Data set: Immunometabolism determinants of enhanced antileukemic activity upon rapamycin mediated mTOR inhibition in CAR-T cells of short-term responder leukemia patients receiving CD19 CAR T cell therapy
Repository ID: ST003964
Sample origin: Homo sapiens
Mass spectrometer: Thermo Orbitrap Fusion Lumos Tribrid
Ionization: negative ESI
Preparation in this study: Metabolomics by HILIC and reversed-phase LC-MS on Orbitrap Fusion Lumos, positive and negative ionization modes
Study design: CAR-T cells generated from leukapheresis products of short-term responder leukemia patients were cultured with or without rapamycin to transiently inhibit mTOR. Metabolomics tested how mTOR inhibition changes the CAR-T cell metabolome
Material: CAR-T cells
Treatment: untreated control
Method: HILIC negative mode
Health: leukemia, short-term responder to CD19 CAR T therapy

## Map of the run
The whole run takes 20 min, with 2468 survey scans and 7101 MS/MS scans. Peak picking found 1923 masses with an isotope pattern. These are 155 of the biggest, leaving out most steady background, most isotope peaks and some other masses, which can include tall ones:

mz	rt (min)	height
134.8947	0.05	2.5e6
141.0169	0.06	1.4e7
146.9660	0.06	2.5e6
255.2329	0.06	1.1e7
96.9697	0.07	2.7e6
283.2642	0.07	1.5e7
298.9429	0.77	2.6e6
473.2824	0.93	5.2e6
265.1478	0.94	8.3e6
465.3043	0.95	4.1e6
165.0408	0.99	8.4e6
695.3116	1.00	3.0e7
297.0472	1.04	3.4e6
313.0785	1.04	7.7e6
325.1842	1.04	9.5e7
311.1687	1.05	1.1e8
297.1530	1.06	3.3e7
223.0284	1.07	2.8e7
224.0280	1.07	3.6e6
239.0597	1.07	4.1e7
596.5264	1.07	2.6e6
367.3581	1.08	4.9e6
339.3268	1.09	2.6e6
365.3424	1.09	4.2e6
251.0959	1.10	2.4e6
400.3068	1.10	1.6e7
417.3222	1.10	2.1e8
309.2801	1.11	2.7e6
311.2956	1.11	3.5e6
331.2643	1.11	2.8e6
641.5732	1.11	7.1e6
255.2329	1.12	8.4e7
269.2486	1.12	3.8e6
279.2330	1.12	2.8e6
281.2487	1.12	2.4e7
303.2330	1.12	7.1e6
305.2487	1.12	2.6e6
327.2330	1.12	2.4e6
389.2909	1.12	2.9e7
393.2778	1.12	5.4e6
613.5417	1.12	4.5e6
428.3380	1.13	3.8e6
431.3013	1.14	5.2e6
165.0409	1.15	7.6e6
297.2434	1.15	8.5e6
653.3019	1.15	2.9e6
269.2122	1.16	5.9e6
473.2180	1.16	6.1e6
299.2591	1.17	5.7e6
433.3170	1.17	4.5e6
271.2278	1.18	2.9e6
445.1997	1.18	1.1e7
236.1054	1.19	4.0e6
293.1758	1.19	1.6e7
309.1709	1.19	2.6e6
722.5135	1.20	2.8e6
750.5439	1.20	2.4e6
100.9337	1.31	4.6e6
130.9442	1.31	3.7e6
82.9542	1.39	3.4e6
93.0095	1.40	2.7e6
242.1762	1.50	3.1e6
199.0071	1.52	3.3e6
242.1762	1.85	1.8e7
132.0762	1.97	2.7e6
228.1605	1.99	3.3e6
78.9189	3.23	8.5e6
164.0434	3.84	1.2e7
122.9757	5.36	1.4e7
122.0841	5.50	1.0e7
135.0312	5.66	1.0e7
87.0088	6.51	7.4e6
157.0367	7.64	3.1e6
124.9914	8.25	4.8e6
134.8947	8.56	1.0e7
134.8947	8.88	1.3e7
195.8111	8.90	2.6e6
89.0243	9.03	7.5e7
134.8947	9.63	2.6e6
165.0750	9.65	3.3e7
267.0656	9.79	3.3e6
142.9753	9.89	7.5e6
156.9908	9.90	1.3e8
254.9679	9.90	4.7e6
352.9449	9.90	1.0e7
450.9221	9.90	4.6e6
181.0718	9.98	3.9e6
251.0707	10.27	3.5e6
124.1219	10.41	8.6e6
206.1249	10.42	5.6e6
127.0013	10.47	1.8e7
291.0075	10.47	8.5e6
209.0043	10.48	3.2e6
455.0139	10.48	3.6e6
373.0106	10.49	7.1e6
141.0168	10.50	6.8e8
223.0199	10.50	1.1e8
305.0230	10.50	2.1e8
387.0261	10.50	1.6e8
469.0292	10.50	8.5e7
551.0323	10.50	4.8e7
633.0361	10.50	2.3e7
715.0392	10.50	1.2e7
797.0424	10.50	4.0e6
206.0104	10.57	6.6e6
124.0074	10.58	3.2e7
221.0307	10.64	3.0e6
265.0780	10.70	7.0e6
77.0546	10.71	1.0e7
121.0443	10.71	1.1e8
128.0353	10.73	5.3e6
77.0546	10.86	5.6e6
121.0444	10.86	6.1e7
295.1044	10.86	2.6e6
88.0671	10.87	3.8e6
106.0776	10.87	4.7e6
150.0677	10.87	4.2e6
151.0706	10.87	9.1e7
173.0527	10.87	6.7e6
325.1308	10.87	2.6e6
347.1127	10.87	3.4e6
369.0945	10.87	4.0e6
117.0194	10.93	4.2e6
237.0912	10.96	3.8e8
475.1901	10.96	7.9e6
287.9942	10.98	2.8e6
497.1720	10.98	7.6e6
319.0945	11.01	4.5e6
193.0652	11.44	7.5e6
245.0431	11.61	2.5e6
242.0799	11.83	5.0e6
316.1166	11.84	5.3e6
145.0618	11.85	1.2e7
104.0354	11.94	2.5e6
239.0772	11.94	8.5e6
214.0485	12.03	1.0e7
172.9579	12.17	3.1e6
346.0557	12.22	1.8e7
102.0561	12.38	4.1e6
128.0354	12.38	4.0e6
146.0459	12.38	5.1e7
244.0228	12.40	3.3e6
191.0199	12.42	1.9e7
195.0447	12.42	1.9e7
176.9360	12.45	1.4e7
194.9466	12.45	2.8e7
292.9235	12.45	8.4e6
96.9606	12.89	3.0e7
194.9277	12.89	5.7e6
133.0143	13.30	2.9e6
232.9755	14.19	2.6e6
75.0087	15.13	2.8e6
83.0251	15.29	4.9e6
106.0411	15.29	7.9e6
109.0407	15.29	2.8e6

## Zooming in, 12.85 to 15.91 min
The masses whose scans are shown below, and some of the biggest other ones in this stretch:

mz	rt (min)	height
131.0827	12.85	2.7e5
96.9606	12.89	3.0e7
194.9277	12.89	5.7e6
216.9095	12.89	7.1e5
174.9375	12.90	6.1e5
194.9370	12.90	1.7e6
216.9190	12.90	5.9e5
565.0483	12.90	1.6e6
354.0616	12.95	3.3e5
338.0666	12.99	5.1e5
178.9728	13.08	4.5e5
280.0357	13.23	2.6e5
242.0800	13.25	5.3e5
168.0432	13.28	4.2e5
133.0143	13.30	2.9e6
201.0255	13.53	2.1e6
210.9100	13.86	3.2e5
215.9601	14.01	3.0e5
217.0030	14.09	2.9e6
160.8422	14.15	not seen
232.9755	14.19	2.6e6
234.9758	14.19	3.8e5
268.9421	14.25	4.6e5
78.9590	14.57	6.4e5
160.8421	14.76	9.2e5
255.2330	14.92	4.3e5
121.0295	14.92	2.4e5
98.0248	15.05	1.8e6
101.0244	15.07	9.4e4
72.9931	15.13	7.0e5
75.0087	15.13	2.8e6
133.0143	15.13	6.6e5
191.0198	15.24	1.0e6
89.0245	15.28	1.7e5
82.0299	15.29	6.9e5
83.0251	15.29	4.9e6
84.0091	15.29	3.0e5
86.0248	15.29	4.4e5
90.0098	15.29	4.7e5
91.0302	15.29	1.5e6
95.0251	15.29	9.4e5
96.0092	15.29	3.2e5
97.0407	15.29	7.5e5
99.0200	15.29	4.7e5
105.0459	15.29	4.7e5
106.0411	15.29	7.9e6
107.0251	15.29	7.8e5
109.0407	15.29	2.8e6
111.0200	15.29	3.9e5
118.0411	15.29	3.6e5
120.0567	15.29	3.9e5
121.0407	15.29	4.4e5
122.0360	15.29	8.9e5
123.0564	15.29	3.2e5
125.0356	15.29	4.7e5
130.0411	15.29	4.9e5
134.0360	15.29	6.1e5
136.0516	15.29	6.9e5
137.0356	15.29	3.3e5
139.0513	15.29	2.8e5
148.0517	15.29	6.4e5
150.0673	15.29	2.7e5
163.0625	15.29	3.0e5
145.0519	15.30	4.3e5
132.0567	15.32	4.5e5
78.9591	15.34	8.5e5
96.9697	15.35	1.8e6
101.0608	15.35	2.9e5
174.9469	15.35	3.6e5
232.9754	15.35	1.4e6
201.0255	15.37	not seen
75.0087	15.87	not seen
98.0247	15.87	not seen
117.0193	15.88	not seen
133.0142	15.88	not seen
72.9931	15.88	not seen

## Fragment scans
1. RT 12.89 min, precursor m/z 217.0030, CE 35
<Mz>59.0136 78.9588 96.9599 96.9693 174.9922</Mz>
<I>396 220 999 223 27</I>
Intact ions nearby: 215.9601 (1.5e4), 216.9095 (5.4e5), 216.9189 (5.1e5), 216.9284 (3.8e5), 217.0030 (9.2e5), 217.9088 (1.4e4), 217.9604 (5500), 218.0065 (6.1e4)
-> Likely inorganic or metal-containing ion. (p = 0.65) The spectrum may be mixed.

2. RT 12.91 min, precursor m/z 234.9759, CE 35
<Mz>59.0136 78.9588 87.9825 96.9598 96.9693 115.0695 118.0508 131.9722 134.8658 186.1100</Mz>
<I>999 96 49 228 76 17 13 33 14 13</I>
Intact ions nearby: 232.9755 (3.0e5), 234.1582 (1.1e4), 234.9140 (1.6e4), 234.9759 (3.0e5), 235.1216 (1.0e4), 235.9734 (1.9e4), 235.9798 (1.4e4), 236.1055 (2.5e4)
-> Candidate ion formulas, none certain: C6H4ClN2O6-, score 0.31. Fragments with one fitting formula: 59.0136 C2H3O2-.

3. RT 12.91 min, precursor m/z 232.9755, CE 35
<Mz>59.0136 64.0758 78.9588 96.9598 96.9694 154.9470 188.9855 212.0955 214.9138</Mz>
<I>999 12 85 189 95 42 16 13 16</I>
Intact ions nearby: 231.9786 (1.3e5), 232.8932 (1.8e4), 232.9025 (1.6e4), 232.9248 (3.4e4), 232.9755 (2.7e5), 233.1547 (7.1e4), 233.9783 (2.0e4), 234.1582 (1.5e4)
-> Candidate ion formulas, none certain: C7H5O7S-, score 0.58. If right, neutral C7H6O7S, [M-H]-. Fragments with one fitting formula: 59.0136 C2H3O2-.

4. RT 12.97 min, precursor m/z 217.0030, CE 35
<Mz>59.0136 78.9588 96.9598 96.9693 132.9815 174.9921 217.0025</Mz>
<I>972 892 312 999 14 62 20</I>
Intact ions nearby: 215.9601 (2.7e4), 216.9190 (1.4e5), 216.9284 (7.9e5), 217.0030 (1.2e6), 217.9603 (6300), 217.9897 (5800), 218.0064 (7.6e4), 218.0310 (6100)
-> Likely inorganic or metal-containing ion. A better scan would help confirm this. (p = 0.78)

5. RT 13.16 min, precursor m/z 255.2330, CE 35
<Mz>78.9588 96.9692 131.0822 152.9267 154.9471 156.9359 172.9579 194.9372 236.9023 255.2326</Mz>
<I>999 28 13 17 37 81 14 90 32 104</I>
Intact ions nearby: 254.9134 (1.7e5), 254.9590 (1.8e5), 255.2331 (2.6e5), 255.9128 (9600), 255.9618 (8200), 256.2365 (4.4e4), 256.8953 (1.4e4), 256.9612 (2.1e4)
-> Best ion formula, uncertain: C16H31O2-. Much of the strong signal is not assigned to this ion. The spectrum may be mixed.

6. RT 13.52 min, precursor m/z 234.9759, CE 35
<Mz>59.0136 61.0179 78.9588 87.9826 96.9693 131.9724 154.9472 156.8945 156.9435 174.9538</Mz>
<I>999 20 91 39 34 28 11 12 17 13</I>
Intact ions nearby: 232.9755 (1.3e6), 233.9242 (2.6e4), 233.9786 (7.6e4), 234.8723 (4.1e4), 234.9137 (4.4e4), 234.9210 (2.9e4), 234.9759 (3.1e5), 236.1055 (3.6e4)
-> Candidate ion formulas, none certain: C6H4ClN2O6-, score 0.24. Fragments with one fitting formula: 59.0136 C2H3O2-.

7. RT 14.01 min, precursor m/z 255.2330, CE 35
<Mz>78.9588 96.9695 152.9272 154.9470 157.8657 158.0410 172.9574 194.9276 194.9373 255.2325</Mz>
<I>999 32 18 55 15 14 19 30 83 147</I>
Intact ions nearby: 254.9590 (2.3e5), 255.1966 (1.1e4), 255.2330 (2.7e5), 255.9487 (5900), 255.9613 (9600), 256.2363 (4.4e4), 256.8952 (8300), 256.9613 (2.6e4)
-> Best ion formula, uncertain: C16H31O2-. Much of the strong signal is not assigned to this ion. The spectrum may be mixed.

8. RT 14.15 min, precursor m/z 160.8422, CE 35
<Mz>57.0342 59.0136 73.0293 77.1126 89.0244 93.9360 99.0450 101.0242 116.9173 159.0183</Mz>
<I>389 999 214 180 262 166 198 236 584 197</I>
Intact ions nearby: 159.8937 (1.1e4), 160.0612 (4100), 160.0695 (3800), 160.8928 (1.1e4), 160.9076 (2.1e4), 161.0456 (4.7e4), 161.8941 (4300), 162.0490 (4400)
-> Unknown.

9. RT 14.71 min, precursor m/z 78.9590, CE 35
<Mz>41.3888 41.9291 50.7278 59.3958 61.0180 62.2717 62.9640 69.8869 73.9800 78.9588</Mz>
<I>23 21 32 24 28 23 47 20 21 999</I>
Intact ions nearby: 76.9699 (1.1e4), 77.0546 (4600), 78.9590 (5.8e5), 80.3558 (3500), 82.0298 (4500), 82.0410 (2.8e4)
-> Likely inorganic or metal-containing ion. (p = 0.65)

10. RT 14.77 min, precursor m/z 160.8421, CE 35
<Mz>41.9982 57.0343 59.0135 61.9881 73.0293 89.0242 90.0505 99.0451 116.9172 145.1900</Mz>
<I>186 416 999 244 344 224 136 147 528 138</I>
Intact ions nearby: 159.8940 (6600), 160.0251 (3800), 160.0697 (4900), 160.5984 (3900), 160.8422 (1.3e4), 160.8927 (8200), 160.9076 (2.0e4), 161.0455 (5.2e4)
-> No annotation. The spectrum may be mixed.

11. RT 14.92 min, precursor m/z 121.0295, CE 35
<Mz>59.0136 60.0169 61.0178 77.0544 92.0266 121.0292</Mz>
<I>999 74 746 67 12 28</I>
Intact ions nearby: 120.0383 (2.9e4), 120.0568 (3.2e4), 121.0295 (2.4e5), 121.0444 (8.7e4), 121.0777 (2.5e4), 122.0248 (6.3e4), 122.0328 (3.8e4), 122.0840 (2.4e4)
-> Ion C7H5O2-, likely [M-H]- of C7H6O2; structure open.

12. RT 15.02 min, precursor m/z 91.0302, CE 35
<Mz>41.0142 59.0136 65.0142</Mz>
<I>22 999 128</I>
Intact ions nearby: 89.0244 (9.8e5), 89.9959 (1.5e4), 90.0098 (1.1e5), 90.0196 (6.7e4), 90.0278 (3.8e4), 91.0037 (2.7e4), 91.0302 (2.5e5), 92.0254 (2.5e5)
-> Composition C5H3N2-; not identified further. A better scan would help confirm this. Much of the strong signal is not assigned to this ion.

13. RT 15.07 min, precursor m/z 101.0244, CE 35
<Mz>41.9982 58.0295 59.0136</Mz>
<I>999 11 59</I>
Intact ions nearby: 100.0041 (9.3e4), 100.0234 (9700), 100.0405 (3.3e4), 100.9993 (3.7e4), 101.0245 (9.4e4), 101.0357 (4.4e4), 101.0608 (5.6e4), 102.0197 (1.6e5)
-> Best ion formula, uncertain: C4H5O3-. Much of the strong signal is not assigned to this ion. The spectrum may be mixed.

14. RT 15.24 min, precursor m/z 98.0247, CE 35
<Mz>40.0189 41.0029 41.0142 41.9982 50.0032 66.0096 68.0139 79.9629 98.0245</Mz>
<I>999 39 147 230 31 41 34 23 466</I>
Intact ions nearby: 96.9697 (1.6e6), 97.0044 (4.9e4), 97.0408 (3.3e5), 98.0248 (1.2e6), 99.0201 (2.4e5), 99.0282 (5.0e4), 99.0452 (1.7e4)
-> Ion C4H4NO2-, likely [M-H]- of C4H5NO2; structure open. (p = 0.99).
Peak assignments: 98.0245 C4H4NO2- (precursor); 41.9982 CNO-; 40.0189 C2H2N-

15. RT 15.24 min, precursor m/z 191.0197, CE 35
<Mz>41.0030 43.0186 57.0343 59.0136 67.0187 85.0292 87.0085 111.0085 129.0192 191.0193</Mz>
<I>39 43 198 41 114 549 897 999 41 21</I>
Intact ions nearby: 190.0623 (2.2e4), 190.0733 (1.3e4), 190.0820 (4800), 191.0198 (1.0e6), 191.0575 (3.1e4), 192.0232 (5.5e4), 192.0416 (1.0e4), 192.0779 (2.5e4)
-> Neutral formula C6H8O7 ([M-H]-); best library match Citric acid, SMILES O=C(O)CC(O)(CC(=O)O)C(=O)O.
Peak assignments: 191.0193 C6H7O7- (precursor); 129.0192 C5H5O4-; 111.0085 C5H3O3-; 87.0085 C3H3O3-; 85.0292 C4H5O2-; 67.0187 C4H3O-; 59.0136 C2H3O2- acetate or sugar cross-ring ion; 57.0343 C3H5O-; 43.0186 C2H3O-; 41.0030 C2HO-

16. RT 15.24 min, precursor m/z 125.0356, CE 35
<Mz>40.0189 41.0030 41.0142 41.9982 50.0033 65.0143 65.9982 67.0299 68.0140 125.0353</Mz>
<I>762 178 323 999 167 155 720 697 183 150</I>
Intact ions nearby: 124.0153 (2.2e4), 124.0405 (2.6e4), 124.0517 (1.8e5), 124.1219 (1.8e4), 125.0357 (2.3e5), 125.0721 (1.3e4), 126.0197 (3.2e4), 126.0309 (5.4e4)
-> Composition C5H5N2O2-; not identified further. (p = 1.00).
Peak assignments: 125.0353 C5H5N2O2- (precursor); 68.0140 C3H2NO-; 67.0299 C3H3N2-; 65.9982 C3NO-; 65.0143 C3HN2-; 50.0033 C3N-; 41.9982 CNO-; 41.0030 C2HO-; 40.0189 C2H2N-

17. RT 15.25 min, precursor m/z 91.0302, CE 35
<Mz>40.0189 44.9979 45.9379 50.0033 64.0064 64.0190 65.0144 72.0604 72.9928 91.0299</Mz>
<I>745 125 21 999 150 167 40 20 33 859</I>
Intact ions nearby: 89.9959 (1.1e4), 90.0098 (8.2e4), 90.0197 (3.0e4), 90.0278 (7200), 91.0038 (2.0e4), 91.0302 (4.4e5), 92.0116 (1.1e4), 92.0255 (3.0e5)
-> Composition C5H3N2-; not identified further. (p = 1.00).
Peak assignments: 91.0299 C5H3N2- (precursor); 65.0144 C3HN2-; 64.0190 C4H2N-; 64.0064 C3N2-•; 50.0033 C3N-

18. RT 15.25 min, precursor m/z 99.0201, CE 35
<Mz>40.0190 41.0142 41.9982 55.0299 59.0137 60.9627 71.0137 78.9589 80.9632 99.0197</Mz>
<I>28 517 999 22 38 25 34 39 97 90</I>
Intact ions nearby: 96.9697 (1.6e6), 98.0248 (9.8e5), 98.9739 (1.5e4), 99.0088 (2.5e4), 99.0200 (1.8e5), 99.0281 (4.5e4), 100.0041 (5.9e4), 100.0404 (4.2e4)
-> Ion C3H3N2O2-, likely [M-H]- of C3H4N2O2; structure open. (p = 0.98).
Peak assignments: 99.0197 C3H3N2O2- (precursor); 41.9982 CNO-
Chance of each structure for C3H4N2O2 [M-H]-: Hydantoin, O=C1CNC(=O)N1 15%; 2-amino-1,3-oxazol-4-one, NC1=NC(=O)CO1 9%; N#CNC(=O)CO (in silico) 7%; other 69%

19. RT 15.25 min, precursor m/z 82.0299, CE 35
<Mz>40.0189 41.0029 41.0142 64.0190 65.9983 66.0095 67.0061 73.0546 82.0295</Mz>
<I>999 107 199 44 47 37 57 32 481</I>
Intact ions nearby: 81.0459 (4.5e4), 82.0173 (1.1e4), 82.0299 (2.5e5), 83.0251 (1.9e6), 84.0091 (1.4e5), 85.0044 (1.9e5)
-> Composition C4H4NO-; not identified further. (p = 1.00).
Peak assignments: 82.0295 C4H4NO- (precursor); 65.9983 C3NO-; 64.0190 C4H2N-; 41.0029 C2HO-; 40.0189 C2H2N-

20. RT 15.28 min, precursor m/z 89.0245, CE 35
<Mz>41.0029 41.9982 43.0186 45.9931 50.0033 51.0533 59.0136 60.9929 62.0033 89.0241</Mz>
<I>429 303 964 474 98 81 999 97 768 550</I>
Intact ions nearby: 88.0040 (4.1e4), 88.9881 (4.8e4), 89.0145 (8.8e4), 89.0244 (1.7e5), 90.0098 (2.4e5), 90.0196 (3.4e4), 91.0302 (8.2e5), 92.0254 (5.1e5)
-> Composition C3H5O3-; not identified further. (p = 1.00).
Peak assignments: 89.0241 C3H5O3- (precursor); 60.9929 CHO3-; 59.0136 C2H3O2-; 43.0186 C2H3O-; 41.0029 C2HO-

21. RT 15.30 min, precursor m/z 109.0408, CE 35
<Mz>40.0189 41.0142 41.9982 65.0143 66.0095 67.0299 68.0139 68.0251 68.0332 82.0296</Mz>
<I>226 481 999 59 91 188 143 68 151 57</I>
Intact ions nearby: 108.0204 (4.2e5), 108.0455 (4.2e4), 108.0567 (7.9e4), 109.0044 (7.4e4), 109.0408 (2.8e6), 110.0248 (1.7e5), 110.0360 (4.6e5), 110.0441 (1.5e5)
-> Composition C5H5N2O-; not identified further. May be an in-source fragment. (p = 0.98).
Peak assignments: 82.0296 C4H4NO-; 68.0139 C3H2NO-; 67.0299 C3H3N2-; 65.0143 C3HN2-; 41.9982 CNO-; 40.0189 C2H2N-

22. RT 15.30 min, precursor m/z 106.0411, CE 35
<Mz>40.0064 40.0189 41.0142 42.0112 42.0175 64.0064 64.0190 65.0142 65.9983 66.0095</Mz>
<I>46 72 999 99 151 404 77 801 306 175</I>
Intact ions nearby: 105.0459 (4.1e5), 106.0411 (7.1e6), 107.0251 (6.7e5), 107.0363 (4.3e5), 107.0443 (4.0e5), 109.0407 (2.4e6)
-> Composition C5H4N3-; not identified further. (p = 1.00).
Peak assignments: 65.0142 C3HN2-; 64.0190 C4H2N-; 64.0064 C3N2-•; 40.0189 C2H2N-

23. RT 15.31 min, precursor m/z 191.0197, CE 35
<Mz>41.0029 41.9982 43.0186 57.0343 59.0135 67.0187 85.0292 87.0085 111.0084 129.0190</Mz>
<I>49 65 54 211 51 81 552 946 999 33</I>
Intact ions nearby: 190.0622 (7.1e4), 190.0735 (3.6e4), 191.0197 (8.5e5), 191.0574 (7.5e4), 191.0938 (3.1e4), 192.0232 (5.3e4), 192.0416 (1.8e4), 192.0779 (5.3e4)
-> Level 2: Citric acid | C6H8O7 | [M-H]- | O=C(O)CC(O)(CC(=O)O)C(=O)O.
Peak assignments: 129.0190 C5H5O4-; 111.0084 C5H3O3-; 87.0085 C3H3O3-; 85.0292 C4H5O2-; 67.0187 C4H3O-; 59.0135 C2H3O2- acetate or sugar cross-ring ion; 57.0343 C3H5O-; 43.0186 C2H3O-; 41.0029 C2HO-

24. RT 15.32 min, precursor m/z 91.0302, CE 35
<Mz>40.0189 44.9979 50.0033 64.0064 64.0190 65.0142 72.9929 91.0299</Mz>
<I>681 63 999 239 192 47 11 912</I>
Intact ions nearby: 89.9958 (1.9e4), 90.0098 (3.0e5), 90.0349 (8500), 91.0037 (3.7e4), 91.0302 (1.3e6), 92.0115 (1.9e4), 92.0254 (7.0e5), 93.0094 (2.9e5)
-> Composition C5H3N2-; not identified further. (p = 1.00).
Peak assignments: 91.0299 C5H3N2- (precursor); 65.0142 C3HN2-; 64.0190 C4H2N-; 64.0064 C3N2-•; 50.0033 C3N-

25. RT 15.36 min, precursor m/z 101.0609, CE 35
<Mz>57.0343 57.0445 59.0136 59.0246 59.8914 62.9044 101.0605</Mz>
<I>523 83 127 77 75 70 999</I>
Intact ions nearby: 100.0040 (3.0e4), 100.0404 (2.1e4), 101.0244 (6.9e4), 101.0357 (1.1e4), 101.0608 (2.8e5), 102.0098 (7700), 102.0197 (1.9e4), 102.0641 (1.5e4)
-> Ion C5H9O2-, likely [M-H]- of C5H10O2; structure open. (p = 0.91).
Peak assignments: 101.0605 C5H9O2- (precursor); 59.0136 C2H3O2-; 57.0343 C3H5O-
Chance of each structure for C5H10O2 [M-H]-: isovalerate, CC(C)CC(=O)O 22%; 2-methylbutanoate, CCC(C)C(=O)O 15%; pent-1-ene-2,3-diol, C=C(O)C(O)CC (in silico) 7%; other 56%

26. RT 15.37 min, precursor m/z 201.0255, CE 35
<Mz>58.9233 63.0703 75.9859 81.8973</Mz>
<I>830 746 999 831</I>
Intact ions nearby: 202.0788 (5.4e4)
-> Likely inorganic or metal-containing ion. (p = 0.65)

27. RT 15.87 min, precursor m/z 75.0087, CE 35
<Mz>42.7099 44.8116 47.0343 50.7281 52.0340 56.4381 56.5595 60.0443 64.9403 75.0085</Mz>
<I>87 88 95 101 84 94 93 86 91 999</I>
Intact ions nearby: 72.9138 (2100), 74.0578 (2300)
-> Composition C2H3O3-; not identified further.

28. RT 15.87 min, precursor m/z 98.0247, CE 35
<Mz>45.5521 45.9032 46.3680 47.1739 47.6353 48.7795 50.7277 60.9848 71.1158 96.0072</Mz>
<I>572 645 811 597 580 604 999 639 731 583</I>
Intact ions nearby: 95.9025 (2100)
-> Ion C4H4NO2-, likely [M-H]- of C4H5NO2; structure open. Much of the strong signal is not assigned to this ion.

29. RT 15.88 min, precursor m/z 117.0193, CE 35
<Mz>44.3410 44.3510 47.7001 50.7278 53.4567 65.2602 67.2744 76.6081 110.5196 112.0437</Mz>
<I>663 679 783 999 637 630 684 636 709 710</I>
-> Composition C4H5O4-; not identified further. Much of the strong signal is not assigned to this ion.

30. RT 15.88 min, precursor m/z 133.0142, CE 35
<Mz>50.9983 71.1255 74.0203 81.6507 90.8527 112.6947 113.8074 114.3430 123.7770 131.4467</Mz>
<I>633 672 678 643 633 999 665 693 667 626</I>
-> Ion C4H5O5-, likely [M-H]- of C4H6O5; structure open. Much of the strong signal is not assigned to this ion.

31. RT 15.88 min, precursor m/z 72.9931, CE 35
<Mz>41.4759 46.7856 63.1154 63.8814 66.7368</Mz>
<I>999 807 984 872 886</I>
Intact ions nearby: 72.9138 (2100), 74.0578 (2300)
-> Composition C2HO3-; not identified further. A better scan would help confirm this. Much of the strong signal is not assigned to this ion.

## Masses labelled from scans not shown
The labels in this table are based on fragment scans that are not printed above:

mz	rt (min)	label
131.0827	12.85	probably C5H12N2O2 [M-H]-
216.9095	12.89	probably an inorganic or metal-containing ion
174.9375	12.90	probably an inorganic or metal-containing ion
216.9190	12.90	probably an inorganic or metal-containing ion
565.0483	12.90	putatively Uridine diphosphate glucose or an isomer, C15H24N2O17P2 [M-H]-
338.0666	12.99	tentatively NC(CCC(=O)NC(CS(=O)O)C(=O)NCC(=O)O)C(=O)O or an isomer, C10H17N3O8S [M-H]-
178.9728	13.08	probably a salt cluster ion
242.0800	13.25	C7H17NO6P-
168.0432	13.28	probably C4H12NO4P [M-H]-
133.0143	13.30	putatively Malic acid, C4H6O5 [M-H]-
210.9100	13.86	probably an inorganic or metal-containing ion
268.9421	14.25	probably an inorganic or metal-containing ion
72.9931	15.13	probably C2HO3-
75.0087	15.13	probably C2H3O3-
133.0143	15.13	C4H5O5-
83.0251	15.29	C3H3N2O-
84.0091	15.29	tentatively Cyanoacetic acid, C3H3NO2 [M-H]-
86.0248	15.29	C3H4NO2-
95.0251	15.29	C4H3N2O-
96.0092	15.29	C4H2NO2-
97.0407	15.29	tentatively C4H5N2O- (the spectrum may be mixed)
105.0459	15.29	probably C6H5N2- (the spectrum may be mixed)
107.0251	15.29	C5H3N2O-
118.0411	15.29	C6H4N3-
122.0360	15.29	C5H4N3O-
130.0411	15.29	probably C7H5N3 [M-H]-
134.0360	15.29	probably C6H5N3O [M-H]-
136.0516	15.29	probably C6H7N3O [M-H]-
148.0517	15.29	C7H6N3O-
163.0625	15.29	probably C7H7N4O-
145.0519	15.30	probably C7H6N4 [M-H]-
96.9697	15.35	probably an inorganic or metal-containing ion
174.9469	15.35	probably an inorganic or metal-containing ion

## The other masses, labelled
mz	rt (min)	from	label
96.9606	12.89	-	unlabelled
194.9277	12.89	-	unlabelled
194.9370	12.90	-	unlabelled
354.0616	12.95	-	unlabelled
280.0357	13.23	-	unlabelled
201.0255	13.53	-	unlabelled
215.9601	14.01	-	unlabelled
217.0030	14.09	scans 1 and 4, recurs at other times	probably an inorganic or metal-containing ion (perhaps background, or a peak's tail)
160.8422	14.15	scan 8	unlabelled
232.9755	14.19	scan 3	unlabelled
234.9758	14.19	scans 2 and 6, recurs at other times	unlabelled (perhaps background, or a peak's tail)
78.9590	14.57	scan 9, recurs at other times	probably an inorganic or metal-containing ion (perhaps background, or a peak's tail)
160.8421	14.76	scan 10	unlabelled
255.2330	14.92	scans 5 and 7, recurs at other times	tentatively C16H31O2- (the spectrum may be mixed) (perhaps background, or a peak's tail)
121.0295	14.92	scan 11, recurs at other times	probably C7H6O2 [M-H]- (perhaps background, or a peak's tail)
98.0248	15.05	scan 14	probably C4H5NO2 [M-H]-
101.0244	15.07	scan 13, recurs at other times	tentatively C4H5O3- (the spectrum may be mixed) (perhaps background, or a peak's tail)
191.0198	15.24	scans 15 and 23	putatively Citric acid, C6H8O7 [M-H]-
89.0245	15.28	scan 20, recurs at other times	C3H5O3- (perhaps background, or a peak's tail)
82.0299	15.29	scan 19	C4H4NO-
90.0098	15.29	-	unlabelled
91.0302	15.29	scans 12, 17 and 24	probably C5H3N2- (the spectrum may be mixed)
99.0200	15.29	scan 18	probably C3H4N2O2 [M-H]-
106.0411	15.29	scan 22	C5H4N3-
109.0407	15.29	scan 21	C5H5N2O-
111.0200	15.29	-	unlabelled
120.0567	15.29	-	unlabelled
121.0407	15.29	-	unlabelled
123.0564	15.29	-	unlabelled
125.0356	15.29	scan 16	C5H5N2O2-
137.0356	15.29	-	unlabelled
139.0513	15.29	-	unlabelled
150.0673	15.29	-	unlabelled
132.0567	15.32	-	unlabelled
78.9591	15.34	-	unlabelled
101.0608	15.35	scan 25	probably C5H10O2 [M-H]-
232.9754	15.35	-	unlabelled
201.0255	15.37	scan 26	probably an inorganic or metal-containing ion (not in the survey scan, so doubtful)
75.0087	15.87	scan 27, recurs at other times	probably C2H3O3- (not in the survey scan, so doubtful) (perhaps background, or a peak's tail)
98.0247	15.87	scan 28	probably C4H5NO2 [M-H]- (the spectrum may be mixed) (not in the survey scan, so doubtful)
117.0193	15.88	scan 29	probably C4H5O4- (the spectrum may be mixed) (not in the survey scan, so doubtful)
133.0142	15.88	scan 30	probably C4H6O5 [M-H]- (the spectrum may be mixed) (not in the survey scan, so doubtful)
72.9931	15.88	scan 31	probably C2HO3- (the spectrum may be mixed) (not in the survey scan, so doubtful)